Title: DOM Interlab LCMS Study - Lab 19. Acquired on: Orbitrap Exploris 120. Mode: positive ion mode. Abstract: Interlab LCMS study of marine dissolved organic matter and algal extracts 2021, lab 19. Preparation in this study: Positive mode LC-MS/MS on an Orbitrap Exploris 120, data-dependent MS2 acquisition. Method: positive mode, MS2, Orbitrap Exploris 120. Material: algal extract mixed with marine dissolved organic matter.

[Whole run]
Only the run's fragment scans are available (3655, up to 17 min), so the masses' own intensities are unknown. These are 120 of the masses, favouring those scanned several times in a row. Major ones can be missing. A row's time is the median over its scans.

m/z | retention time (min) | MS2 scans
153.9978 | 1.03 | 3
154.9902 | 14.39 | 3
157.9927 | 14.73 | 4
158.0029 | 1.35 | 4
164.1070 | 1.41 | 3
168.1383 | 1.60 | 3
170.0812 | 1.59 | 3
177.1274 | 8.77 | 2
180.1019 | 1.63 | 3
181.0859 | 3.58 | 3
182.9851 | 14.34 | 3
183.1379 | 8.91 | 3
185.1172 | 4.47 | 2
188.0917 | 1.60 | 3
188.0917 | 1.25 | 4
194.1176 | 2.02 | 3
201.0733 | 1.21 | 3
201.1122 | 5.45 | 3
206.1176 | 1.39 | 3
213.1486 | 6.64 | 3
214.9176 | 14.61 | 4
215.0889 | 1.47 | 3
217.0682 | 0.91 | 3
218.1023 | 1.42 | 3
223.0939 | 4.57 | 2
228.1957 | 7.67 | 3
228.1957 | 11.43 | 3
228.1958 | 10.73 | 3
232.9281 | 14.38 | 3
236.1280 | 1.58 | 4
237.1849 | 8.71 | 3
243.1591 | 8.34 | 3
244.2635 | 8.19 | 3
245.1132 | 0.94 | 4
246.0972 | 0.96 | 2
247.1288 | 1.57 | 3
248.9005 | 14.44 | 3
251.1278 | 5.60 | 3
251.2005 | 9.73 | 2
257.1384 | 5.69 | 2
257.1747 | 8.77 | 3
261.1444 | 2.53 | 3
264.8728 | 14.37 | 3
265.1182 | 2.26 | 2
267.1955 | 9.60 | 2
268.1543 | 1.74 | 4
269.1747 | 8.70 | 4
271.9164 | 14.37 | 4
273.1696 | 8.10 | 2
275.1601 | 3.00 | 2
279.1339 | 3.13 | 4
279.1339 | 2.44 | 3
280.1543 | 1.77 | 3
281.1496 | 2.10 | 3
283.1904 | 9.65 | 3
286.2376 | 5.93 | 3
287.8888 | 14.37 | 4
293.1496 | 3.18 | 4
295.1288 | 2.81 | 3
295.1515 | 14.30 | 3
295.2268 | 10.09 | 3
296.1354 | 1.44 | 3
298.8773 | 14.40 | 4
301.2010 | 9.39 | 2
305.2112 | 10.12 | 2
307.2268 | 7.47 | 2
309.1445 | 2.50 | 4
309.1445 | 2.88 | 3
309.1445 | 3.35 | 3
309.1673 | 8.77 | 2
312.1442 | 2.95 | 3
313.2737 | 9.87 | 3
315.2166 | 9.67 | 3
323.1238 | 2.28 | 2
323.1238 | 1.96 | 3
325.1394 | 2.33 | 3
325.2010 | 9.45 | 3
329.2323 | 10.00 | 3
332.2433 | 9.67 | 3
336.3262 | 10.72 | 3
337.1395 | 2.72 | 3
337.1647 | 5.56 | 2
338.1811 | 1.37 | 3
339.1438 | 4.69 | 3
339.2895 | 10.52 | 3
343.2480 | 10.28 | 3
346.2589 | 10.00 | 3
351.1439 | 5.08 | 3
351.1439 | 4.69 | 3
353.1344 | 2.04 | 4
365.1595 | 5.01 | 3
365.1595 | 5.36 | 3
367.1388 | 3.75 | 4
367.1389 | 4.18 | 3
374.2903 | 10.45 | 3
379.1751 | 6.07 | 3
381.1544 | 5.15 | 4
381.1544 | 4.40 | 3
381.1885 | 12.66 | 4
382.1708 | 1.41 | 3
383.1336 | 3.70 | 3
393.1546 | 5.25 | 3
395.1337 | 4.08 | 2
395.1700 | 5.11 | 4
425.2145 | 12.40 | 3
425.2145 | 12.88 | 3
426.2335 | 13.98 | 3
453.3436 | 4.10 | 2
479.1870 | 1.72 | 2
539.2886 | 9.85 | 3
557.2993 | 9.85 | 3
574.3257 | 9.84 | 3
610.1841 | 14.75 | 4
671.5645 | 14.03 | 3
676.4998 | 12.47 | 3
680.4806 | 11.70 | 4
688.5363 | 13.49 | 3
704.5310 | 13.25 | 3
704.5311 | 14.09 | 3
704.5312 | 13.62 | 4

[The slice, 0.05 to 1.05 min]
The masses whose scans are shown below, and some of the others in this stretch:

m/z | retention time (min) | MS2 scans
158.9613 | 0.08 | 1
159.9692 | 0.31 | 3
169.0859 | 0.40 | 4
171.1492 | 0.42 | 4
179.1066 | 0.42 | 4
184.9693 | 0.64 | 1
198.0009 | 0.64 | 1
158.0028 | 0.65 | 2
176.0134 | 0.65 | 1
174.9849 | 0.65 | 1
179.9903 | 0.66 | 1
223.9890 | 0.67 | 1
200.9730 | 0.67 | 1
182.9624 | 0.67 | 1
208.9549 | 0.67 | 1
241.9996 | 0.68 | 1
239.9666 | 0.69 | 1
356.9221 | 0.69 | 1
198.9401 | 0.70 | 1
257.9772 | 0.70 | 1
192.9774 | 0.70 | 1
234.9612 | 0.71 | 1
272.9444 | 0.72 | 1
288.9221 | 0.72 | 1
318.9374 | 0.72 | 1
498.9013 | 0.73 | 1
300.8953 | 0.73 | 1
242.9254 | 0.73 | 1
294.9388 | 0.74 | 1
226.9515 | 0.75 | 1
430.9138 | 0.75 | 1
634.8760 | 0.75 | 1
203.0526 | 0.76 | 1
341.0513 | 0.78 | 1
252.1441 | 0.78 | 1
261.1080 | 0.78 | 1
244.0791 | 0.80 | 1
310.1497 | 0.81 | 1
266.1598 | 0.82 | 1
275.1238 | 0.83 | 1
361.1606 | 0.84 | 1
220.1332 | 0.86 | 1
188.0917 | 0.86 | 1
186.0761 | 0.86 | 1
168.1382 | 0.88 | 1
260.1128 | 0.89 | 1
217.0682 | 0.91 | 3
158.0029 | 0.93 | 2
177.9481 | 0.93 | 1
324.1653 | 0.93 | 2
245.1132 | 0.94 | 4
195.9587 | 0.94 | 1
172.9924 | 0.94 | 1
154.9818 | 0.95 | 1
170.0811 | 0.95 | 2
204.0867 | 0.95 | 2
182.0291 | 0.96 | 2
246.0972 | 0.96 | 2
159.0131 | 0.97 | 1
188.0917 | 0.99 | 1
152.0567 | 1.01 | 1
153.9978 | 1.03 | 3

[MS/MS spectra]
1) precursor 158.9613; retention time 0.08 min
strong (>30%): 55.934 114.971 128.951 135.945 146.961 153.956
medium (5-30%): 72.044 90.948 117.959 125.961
Likely salt cluster ion.

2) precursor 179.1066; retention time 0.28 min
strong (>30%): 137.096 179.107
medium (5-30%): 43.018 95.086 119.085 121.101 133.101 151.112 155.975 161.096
Likely formula C11H14O2 ([M+H]+, ion C11H15O2+). Class: Organooxygen compounds.
Assigned peaks: m/z 179.107 C11H15O2+ precursor; m/z 161.096 C11H13O+ (loss of H2O); m/z 151.112 C10H15O+ (loss of CO); m/z 133.101 C10H13+ (loss of CH2O2); m/z 119.085 C9H11+ (loss of C2H4O2); m/z 95.086 C7H11+ (loss of C4H4O2); m/z 43.018 C2H3O+ (loss of C9H12O)
Structure candidates for C11H14O2 [M+H]+, most likely first: 3-acetyl-2,4,4-trimethylcyclohexa-2,5-dien-1-one, CC(=O)C1=C(C)C(=O)C=CC1(C)C, p=0.16; 2,6-dimethyl-6-(2-oxopropyl)cyclohexa-2,4-dien-1-one, CC(=O)CC1(C)C=CC=C(C)C1=O, p=0.10; 5-acetyl-4,6,6-trimethylcyclohexa-2,4-dien-1-one, CC(=O)C1=C(C)C=CC(=O)C1(C)C, p=0.07; other, p=0.67

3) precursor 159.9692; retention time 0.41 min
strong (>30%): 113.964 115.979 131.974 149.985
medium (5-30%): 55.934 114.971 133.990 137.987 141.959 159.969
Likely inorganic or metal-containing ion.

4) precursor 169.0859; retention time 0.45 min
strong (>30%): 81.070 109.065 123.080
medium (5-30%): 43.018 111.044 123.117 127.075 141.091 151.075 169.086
Likely formula C9H12O3 ([M+H]+, ion C9H13O3+).
Assigned peaks: m/z 169.086 C9H13O3+ precursor; m/z 151.075 C9H11O2+ (loss of H2O); m/z 141.091 C8H13O2+ (loss of CO); m/z 127.075 C7H11O2+ (loss of C2H2O); m/z 111.044 C6H7O2+ (loss of C3H6O); m/z 109.065 C7H9O+ (loss of C2H4O2); m/z 81.070 C6H9+ (loss of C3H4O3); m/z 43.018 C2H3O+ (loss of C7H10O2)
Structure candidates for C9H12O3 [M+H]+, most likely first: 3-methyl-2-(3-oxobutyl)-2H-furan-5-one, CC(=O)CCC1OC(=O)C=C1C, p=0.27; 3,5-dimethyl-5-(2-oxopropyl)furan-2-one, CC(=O)CC1(C)C=C(C)C(=O)O1, p=0.14; CC(=O)CCC1=C(C)COC1=O (in silico), p=0.05; other, p=0.54

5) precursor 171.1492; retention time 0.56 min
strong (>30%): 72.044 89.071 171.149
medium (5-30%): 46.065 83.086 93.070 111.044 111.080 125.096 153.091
Likely formula C9H18N2O ([M+H]+, ion C9H19N2O+).
Assigned peaks: m/z 171.149 C9H19N2O+ precursor; m/z 125.096 C8H13O+ (loss of CH6N2); m/z 111.080 C7H11O+ (loss of C2H8N2); m/z 93.070 C7H9+; m/z 89.071 C3H9N2O+ (loss of C6H10); m/z 83.086 C6H11+ (loss of C3H8N2O); m/z 72.044 C3H6NO+ (loss of C6H13N); m/z 46.065 C2H8N+ (loss of C7H11NO)
Structure candidates for C9H18N2O [M+H]+, most likely first: 3-Cyclohexyl-1,1-dimethylurea, CN(C)C(=O)NC1CCCCC1, p=0.36; other, p=0.64

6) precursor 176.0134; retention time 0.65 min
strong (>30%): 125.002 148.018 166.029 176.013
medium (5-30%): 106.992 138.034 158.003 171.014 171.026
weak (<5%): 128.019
Neutral losses: H2O to 158.003, CO to 148.018. No confident formula. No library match.

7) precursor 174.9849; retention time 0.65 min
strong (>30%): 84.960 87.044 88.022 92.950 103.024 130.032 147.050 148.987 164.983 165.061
No confident formula. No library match.

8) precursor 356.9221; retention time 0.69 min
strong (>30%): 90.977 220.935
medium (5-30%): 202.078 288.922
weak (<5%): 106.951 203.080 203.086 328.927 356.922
Likely inorganic or metal-containing ion.

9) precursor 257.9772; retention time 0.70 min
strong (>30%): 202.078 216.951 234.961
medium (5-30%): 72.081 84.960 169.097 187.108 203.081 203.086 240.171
No confident formula. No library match.

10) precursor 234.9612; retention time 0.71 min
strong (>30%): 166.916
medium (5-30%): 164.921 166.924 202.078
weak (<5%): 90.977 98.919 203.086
Likely inorganic or metal-containing ion.

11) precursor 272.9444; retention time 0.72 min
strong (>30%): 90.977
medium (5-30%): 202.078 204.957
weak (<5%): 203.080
Likely inorganic or metal-containing ion.

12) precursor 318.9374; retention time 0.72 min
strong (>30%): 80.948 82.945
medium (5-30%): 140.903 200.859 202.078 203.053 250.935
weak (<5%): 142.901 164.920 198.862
Likely inorganic or metal-containing ion.

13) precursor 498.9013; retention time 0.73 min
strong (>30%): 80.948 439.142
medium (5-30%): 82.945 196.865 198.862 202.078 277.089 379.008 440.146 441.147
Likely salt cluster ion.

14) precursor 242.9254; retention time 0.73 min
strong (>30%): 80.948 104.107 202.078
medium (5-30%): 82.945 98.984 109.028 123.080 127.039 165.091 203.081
No confident formula. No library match.

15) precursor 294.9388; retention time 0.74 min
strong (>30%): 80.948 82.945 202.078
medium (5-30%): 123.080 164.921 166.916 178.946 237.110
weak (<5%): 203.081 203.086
Likely salt cluster ion.

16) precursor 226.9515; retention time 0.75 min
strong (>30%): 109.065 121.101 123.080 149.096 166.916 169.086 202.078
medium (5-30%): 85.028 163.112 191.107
No confident formula. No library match.

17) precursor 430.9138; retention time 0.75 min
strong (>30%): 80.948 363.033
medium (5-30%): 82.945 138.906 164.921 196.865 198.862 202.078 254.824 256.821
Likely salt cluster ion.

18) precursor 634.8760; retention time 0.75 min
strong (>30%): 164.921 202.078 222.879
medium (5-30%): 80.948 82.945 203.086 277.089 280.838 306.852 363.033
No confident formula. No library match.

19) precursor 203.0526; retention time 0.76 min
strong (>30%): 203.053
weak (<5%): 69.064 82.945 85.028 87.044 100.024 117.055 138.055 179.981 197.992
Best ion formula, uncertain: C6H12NaO6+. A better scan would help confirm this.

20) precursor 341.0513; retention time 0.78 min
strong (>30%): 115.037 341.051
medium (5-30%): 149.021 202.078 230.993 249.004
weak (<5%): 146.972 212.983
Tentatively O=S(=O)(O)CC1OC(OCC(O)CO)C(O)C(O)C1O or a related isomer (C9H18O10S, [M+Na]+).
Assigned peaks: m/z 341.051 C9H18NaO10S+ precursor; m/z 249.004 C6H10NaO7S+ (loss of C3H8O3); m/z 115.037 C3H8NaO3+

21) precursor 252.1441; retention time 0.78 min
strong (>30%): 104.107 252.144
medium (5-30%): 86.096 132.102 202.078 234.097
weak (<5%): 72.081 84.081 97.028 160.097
Best ion formula, uncertain: C10H22NO6+.
Assigned peaks: m/z 252.144 C10H22NO6+ precursor; m/z 160.097 C7H14NO3+ (loss of C3H8O3); m/z 132.102 C6H14NO2+ (loss of C4H8O4); m/z 104.107 C5H14NO+ (loss of C5H8O5); m/z 97.028 C5H5O2+; m/z 86.096 C5H12N+ (loss of C5H10O6); m/z 84.081 C5H10N+ (loss of C5H12O6); m/z 72.081 C4H10N+ (loss of C6H12O6)

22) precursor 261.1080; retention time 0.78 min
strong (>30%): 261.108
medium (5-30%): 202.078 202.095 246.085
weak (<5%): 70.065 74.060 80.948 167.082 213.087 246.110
Best ion formula, uncertain: C10H17N2O6+. This spectrum alone may not be enough to confirm it.
Assigned peaks: m/z 261.108 C10H17N2O6+ precursor; m/z 246.085 C9H14N2O6+•; m/z 213.087 C9H13N2O4+ (loss of CH4O2); m/z 167.082 C8H11N2O2+ (loss of C2H6O4); m/z 74.060 C3H8NO+ (loss of C7H9NO5); m/z 70.065 C4H8N+ (loss of C6H9NO6)

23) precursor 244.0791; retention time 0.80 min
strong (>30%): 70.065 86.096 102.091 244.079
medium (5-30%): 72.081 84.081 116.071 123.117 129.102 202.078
Likely formula C8H15NO6 ([M+Na]+, ion C8H15NNaO6+).
Assigned peaks: m/z 244.079 C8H15NNaO6+ precursor; m/z 116.071 C5H10NO2+ (loss of C3H5NaO4); m/z 102.091 C5H12NO+ (loss of C3H3NaO5); m/z 86.096 C5H12N+ (loss of C3H3NaO6); m/z 84.081 C5H10N+ (loss of C3H5NaO6); m/z 72.081 C4H10N+ (loss of C4H5NaO6); m/z 70.065 C4H8N+ (loss of C4H7NaO6)

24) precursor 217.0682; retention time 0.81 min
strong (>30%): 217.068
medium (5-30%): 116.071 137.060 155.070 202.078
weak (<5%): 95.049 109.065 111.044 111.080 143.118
No confident formula. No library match.

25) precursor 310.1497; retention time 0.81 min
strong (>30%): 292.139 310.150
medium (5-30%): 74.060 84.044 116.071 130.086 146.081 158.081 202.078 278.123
Neutral losses: H2O to 292.139, CH4O to 278.123, C6H12O6 to 130.086. Small ions: 158.081 C7H12NO3+, 146.081 C6H12NO3+, 130.086 C6H12NO2+, 116.071 C5H10NO2+, 84.044 C4H6NO+, 74.060 C3H8NO+. Possible markers: 84.044 (glutamate or glutamine fragment). No confident formula. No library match.

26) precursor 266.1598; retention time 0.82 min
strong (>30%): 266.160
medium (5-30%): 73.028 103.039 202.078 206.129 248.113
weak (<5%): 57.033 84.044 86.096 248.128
Best ion formula, uncertain: C11H24NO6+. This spectrum alone may not be enough to confirm it.
Assigned peaks: m/z 266.160 C11H24NO6+ precursor; m/z 103.039 C4H7O3+ (loss of C7H17NO3); m/z 86.096 C5H12N+ (loss of C6H12O6); m/z 84.044 C4H6NO+; m/z 73.028 C3H5O2+ (loss of C8H19NO4); m/z 57.033 C3H5O+

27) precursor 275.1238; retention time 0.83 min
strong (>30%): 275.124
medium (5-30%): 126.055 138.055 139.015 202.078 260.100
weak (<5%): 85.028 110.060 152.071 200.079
Likely formula C11H18N2O6 ([M+H]+, ion C11H19N2O6+). A better scan would help confirm this.
Assigned peaks: m/z 275.124 C11H19N2O6+ precursor; m/z 260.100 C10H16N2O6+•; m/z 200.079 C8H12N2O4+•; m/z 152.071 C8H10NO2+ (loss of C3H9NO4); m/z 138.055 C7H8NO2+ (loss of C4H11NO4); m/z 126.055 C6H8NO2+ (loss of C5H11NO4); m/z 110.060 C6H8NO+ (loss of C5H11NO5); m/z 85.028 C4H5O2+ (loss of C7H14N2O4)

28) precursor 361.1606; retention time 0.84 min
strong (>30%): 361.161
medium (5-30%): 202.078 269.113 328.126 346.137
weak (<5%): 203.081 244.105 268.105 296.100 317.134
Best ion formula, uncertain: C15H25N2O8+.
Assigned peaks: m/z 361.161 C15H25N2O8+ precursor; m/z 346.137 C14H22N2O8+•; m/z 328.126 C14H20N2O7+•; m/z 317.134 C13H21N2O7+ (loss of C2H4O); m/z 296.100 C13H16N2O6+•; m/z 269.113 C12H17N2O5+ (loss of C3H8O3); m/z 268.105 C12H16N2O5+•; m/z 244.105 C10H16N2O5+•

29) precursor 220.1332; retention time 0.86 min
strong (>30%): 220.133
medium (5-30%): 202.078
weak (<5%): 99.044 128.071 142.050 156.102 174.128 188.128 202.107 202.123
Likely formula C13H17NO2 ([M+H]+, ion C13H18NO2+).
Assigned peaks: m/z 220.133 C13H18NO2+ precursor; m/z 202.123 C13H16NO+ (loss of H2O); m/z 174.128 C12H16N+ (loss of CH2O2); m/z 156.102 C8H14NO2+ (loss of C5H4); m/z 128.071 C6H10NO2+ (loss of C7H8); m/z 99.044 C5H7O2+ (loss of C8H11N)

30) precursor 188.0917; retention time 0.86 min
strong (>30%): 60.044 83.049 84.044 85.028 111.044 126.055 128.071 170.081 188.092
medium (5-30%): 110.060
Composition C8H14NO4+; not identified further. Class: Organooxygen compounds.
Assigned peaks: m/z 188.092 C8H14NO4+ precursor; m/z 170.081 C8H12NO3+ (loss of H2O); m/z 128.071 C6H10NO2+ (loss of C2H4O2); m/z 126.055 C6H8NO2+ (loss of C2H6O2); m/z 111.044 C6H7O2+ (loss of C2H7NO2); m/z 110.060 C6H8NO+ (loss of C2H6O3); m/z 85.028 C4H5O2+ (loss of C4H9NO2); m/z 84.044 C4H6NO+ (loss of C4H8O3); m/z 83.049 C5H7O+ (loss of C3H7NO3); m/z 60.044 C2H6NO+ (loss of C6H8O3)

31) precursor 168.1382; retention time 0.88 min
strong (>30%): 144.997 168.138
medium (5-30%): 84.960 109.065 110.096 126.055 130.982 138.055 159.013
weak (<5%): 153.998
Best ion formula, uncertain: C10H18NO+. This spectrum alone may not be enough to confirm it. Some main peaks are unassigned, so the spectrum may be mixed.

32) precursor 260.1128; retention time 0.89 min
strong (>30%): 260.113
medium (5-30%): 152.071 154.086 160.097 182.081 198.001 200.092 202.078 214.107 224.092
Likely formula C11H17NO6 ([M+H]+, ion C11H18NO6+). Class: Carboxylic acids and derivatives.
Assigned peaks: m/z 260.113 C11H18NO6+ precursor; m/z 224.092 C11H14NO4+ (loss of 2 H2O); m/z 214.107 C10H16NO4+ (loss of CH2O2); m/z 200.092 C9H14NO4+ (loss of C2H4O2); m/z 182.081 C9H12NO3+ (loss of C2H6O3); m/z 160.097 C7H14NO3+ (loss of C4H4O3); m/z 154.086 C8H12NO2+ (loss of C3H6O4); m/z 152.071 C8H10NO2+ (loss of C3H8O4)

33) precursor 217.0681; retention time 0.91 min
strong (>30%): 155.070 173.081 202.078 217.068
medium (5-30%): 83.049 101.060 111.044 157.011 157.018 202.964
Best ion formula, uncertain: C7H14NaO6+. A better scan would help confirm this.

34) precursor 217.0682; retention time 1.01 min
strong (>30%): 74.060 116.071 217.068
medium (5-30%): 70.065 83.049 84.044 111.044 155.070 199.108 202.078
Small ions: 84.044 C4H6NO+, 74.060 C3H8NO+, 70.065 C4H8N+. Possible markers: 84.044 (glutamate or glutamine fragment), 70.065 (proline immonium). No confident formula. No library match.

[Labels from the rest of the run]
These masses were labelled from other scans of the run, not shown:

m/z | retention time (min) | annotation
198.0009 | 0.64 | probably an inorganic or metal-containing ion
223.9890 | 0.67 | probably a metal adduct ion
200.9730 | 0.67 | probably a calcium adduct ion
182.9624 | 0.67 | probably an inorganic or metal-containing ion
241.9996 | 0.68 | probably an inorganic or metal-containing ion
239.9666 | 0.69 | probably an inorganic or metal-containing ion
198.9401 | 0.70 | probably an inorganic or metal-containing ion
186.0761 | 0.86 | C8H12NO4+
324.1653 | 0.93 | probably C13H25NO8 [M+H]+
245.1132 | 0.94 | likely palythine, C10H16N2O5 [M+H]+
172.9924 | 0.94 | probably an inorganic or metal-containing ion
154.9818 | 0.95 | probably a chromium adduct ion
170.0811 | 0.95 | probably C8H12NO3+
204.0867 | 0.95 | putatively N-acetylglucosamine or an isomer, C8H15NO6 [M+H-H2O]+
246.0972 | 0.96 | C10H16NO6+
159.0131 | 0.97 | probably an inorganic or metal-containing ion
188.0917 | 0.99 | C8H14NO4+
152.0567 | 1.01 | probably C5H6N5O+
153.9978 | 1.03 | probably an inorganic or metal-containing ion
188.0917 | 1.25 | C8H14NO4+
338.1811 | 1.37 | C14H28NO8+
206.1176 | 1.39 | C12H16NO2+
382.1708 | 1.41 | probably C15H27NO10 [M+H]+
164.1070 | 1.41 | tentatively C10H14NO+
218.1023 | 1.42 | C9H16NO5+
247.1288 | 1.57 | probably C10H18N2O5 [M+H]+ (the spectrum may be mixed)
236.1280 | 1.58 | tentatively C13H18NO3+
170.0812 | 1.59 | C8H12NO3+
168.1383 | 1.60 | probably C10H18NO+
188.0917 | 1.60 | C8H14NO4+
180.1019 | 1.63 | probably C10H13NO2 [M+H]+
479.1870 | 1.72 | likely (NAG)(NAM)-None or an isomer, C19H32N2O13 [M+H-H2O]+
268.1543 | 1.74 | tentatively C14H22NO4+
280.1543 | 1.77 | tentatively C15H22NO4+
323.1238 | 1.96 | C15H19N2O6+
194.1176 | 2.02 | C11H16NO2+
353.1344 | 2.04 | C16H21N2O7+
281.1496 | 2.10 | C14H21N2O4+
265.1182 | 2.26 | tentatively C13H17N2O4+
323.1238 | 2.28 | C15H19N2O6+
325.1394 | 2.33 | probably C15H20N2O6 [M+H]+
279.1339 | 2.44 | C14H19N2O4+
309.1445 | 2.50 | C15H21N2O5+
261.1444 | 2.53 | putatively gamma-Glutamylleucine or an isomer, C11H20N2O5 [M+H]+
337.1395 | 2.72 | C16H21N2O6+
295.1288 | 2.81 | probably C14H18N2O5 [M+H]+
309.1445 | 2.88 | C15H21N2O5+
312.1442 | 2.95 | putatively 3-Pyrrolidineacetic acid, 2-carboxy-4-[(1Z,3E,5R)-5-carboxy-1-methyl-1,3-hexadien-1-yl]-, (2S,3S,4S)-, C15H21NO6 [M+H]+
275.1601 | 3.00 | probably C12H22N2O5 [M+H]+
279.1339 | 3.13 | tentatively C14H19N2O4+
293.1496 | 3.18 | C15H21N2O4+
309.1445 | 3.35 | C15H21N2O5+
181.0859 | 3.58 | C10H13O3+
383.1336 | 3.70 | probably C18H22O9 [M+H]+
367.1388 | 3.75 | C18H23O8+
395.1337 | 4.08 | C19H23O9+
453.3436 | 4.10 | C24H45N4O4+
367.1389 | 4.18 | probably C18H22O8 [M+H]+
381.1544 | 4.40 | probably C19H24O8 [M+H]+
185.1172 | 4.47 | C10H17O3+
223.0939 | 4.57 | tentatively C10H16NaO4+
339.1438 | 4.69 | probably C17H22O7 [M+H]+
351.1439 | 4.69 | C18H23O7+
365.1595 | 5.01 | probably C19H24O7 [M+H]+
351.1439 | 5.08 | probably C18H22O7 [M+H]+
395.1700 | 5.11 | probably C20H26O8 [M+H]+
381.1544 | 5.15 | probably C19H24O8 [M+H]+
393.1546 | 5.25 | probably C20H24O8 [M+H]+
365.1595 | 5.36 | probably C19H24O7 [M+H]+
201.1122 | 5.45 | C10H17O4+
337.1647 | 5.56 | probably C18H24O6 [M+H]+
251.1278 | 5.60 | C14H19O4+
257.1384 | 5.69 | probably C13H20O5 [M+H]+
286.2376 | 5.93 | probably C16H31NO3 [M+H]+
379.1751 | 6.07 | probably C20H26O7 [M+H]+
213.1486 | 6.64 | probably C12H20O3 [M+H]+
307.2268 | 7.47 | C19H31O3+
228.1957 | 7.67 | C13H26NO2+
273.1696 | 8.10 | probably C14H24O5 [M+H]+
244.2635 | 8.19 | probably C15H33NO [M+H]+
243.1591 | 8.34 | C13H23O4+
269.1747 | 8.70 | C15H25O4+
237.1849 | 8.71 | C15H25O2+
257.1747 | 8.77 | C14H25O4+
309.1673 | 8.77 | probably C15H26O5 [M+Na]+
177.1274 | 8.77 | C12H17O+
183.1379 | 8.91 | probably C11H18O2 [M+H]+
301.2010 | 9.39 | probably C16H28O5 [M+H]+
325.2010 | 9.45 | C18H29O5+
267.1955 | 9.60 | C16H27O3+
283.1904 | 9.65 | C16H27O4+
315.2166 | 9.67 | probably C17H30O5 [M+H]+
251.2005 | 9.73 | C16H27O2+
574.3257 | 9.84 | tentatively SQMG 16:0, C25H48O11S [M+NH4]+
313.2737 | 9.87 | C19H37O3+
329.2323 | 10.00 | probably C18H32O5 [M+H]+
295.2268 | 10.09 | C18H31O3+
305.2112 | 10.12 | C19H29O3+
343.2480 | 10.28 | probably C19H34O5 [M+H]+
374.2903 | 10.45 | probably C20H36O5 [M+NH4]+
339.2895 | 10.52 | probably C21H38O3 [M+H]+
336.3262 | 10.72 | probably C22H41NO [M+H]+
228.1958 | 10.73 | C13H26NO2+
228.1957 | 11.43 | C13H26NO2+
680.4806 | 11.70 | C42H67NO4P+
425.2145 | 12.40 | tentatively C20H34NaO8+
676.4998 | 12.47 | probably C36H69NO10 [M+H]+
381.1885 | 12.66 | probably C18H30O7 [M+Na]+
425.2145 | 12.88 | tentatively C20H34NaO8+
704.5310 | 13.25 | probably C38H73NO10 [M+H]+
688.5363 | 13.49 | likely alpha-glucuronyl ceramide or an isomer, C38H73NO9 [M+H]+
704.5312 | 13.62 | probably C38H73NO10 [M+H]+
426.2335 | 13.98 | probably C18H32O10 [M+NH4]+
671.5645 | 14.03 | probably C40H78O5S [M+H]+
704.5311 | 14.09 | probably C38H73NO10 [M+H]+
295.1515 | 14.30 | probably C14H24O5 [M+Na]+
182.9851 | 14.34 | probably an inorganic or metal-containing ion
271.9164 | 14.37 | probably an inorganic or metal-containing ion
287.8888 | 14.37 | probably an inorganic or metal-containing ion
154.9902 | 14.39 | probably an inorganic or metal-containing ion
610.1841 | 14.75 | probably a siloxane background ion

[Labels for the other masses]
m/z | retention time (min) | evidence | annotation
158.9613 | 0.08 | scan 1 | probably a salt cluster ion
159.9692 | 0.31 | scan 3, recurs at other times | probably an inorganic or metal-containing ion (perhaps background, or a peak's tail)
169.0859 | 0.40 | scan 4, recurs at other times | probably C9H12O3 [M+H]+ (perhaps background, or a peak's tail)
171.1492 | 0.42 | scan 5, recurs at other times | probably C9H18N2O [M+H]+ (perhaps background, or a peak's tail)
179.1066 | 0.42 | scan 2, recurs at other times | probably C11H14O2 [M+H]+ (perhaps background, or a peak's tail)
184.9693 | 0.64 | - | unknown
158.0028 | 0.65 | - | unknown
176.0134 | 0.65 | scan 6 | unknown
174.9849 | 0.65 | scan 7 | unknown
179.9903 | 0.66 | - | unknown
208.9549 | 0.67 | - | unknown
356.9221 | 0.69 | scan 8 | probably an inorganic or metal-containing ion
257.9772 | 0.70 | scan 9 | unknown
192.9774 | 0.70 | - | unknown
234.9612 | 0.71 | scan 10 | probably an inorganic or metal-containing ion
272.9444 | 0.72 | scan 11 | probably an inorganic or metal-containing ion
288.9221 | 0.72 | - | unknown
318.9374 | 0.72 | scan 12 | probably an inorganic or metal-containing ion
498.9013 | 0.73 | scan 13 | probably a salt cluster ion
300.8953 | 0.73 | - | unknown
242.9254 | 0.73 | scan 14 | unknown
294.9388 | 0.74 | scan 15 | probably a salt cluster ion
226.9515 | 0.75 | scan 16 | unknown
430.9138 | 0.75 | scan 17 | probably a salt cluster ion
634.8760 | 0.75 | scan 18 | unknown
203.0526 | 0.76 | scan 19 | tentatively C6H12NaO6+
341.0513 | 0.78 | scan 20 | tentatively O=S(=O)(O)CC1OC(OCC(O)CO)C(O)C(O)C1O or an isomer, C9H18O10S [M+Na]+
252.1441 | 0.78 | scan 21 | tentatively C10H22NO6+
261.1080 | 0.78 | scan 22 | tentatively C10H17N2O6+
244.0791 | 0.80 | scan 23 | probably C8H15NO6 [M+Na]+
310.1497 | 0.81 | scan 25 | unknown
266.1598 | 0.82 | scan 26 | tentatively C11H24NO6+
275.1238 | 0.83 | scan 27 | probably C11H18N2O6 [M+H]+
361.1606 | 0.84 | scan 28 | tentatively C15H25N2O8+
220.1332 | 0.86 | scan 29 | probably C13H17NO2 [M+H]+
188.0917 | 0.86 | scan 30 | C8H14NO4+
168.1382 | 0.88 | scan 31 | tentatively C10H18NO+ (the spectrum may be mixed)
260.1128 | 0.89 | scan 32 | probably C11H17NO6 [M+H]+
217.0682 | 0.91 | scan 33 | tentatively C7H14NaO6+
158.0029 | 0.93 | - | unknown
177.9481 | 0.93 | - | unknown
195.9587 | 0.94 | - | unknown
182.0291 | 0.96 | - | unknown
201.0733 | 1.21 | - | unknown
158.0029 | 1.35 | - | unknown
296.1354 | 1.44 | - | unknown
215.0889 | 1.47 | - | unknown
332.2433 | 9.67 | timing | probably [M+NH4]+ of the molecule that gives 315.2166 (C17H30O5)
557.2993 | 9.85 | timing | probably [M+H]+ of the molecule that gives 574.3257 (tentatively SQMG 16:0)
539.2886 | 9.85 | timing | probably [M+H-H2O]+ of the molecule that gives 574.3257 (tentatively SQMG 16:0)
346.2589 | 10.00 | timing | probably [M+NH4]+ of the molecule that gives 329.2323 (C18H32O5)
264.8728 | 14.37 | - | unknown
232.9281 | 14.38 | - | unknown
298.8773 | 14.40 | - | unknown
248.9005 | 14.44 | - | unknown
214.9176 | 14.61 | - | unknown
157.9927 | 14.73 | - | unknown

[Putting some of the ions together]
- At 9.67 min, 2 masses probably come from one molecule, C17H30O5: 315.2166 [M+H]+ and 332.2433 [M+NH4]+.
- At 9.84 min, 3 masses probably come from one molecule, tentatively SQMG 16:0 (C25H48O11S): 574.3257 [M+NH4]+, 557.2993 [M+H]+ and 539.2886 [M+H-H2O]+.
- At 10.00 min, 2 masses probably come from one molecule, C18H32O5: 329.2323 [M+H]+ and 346.2589 [M+NH4]+.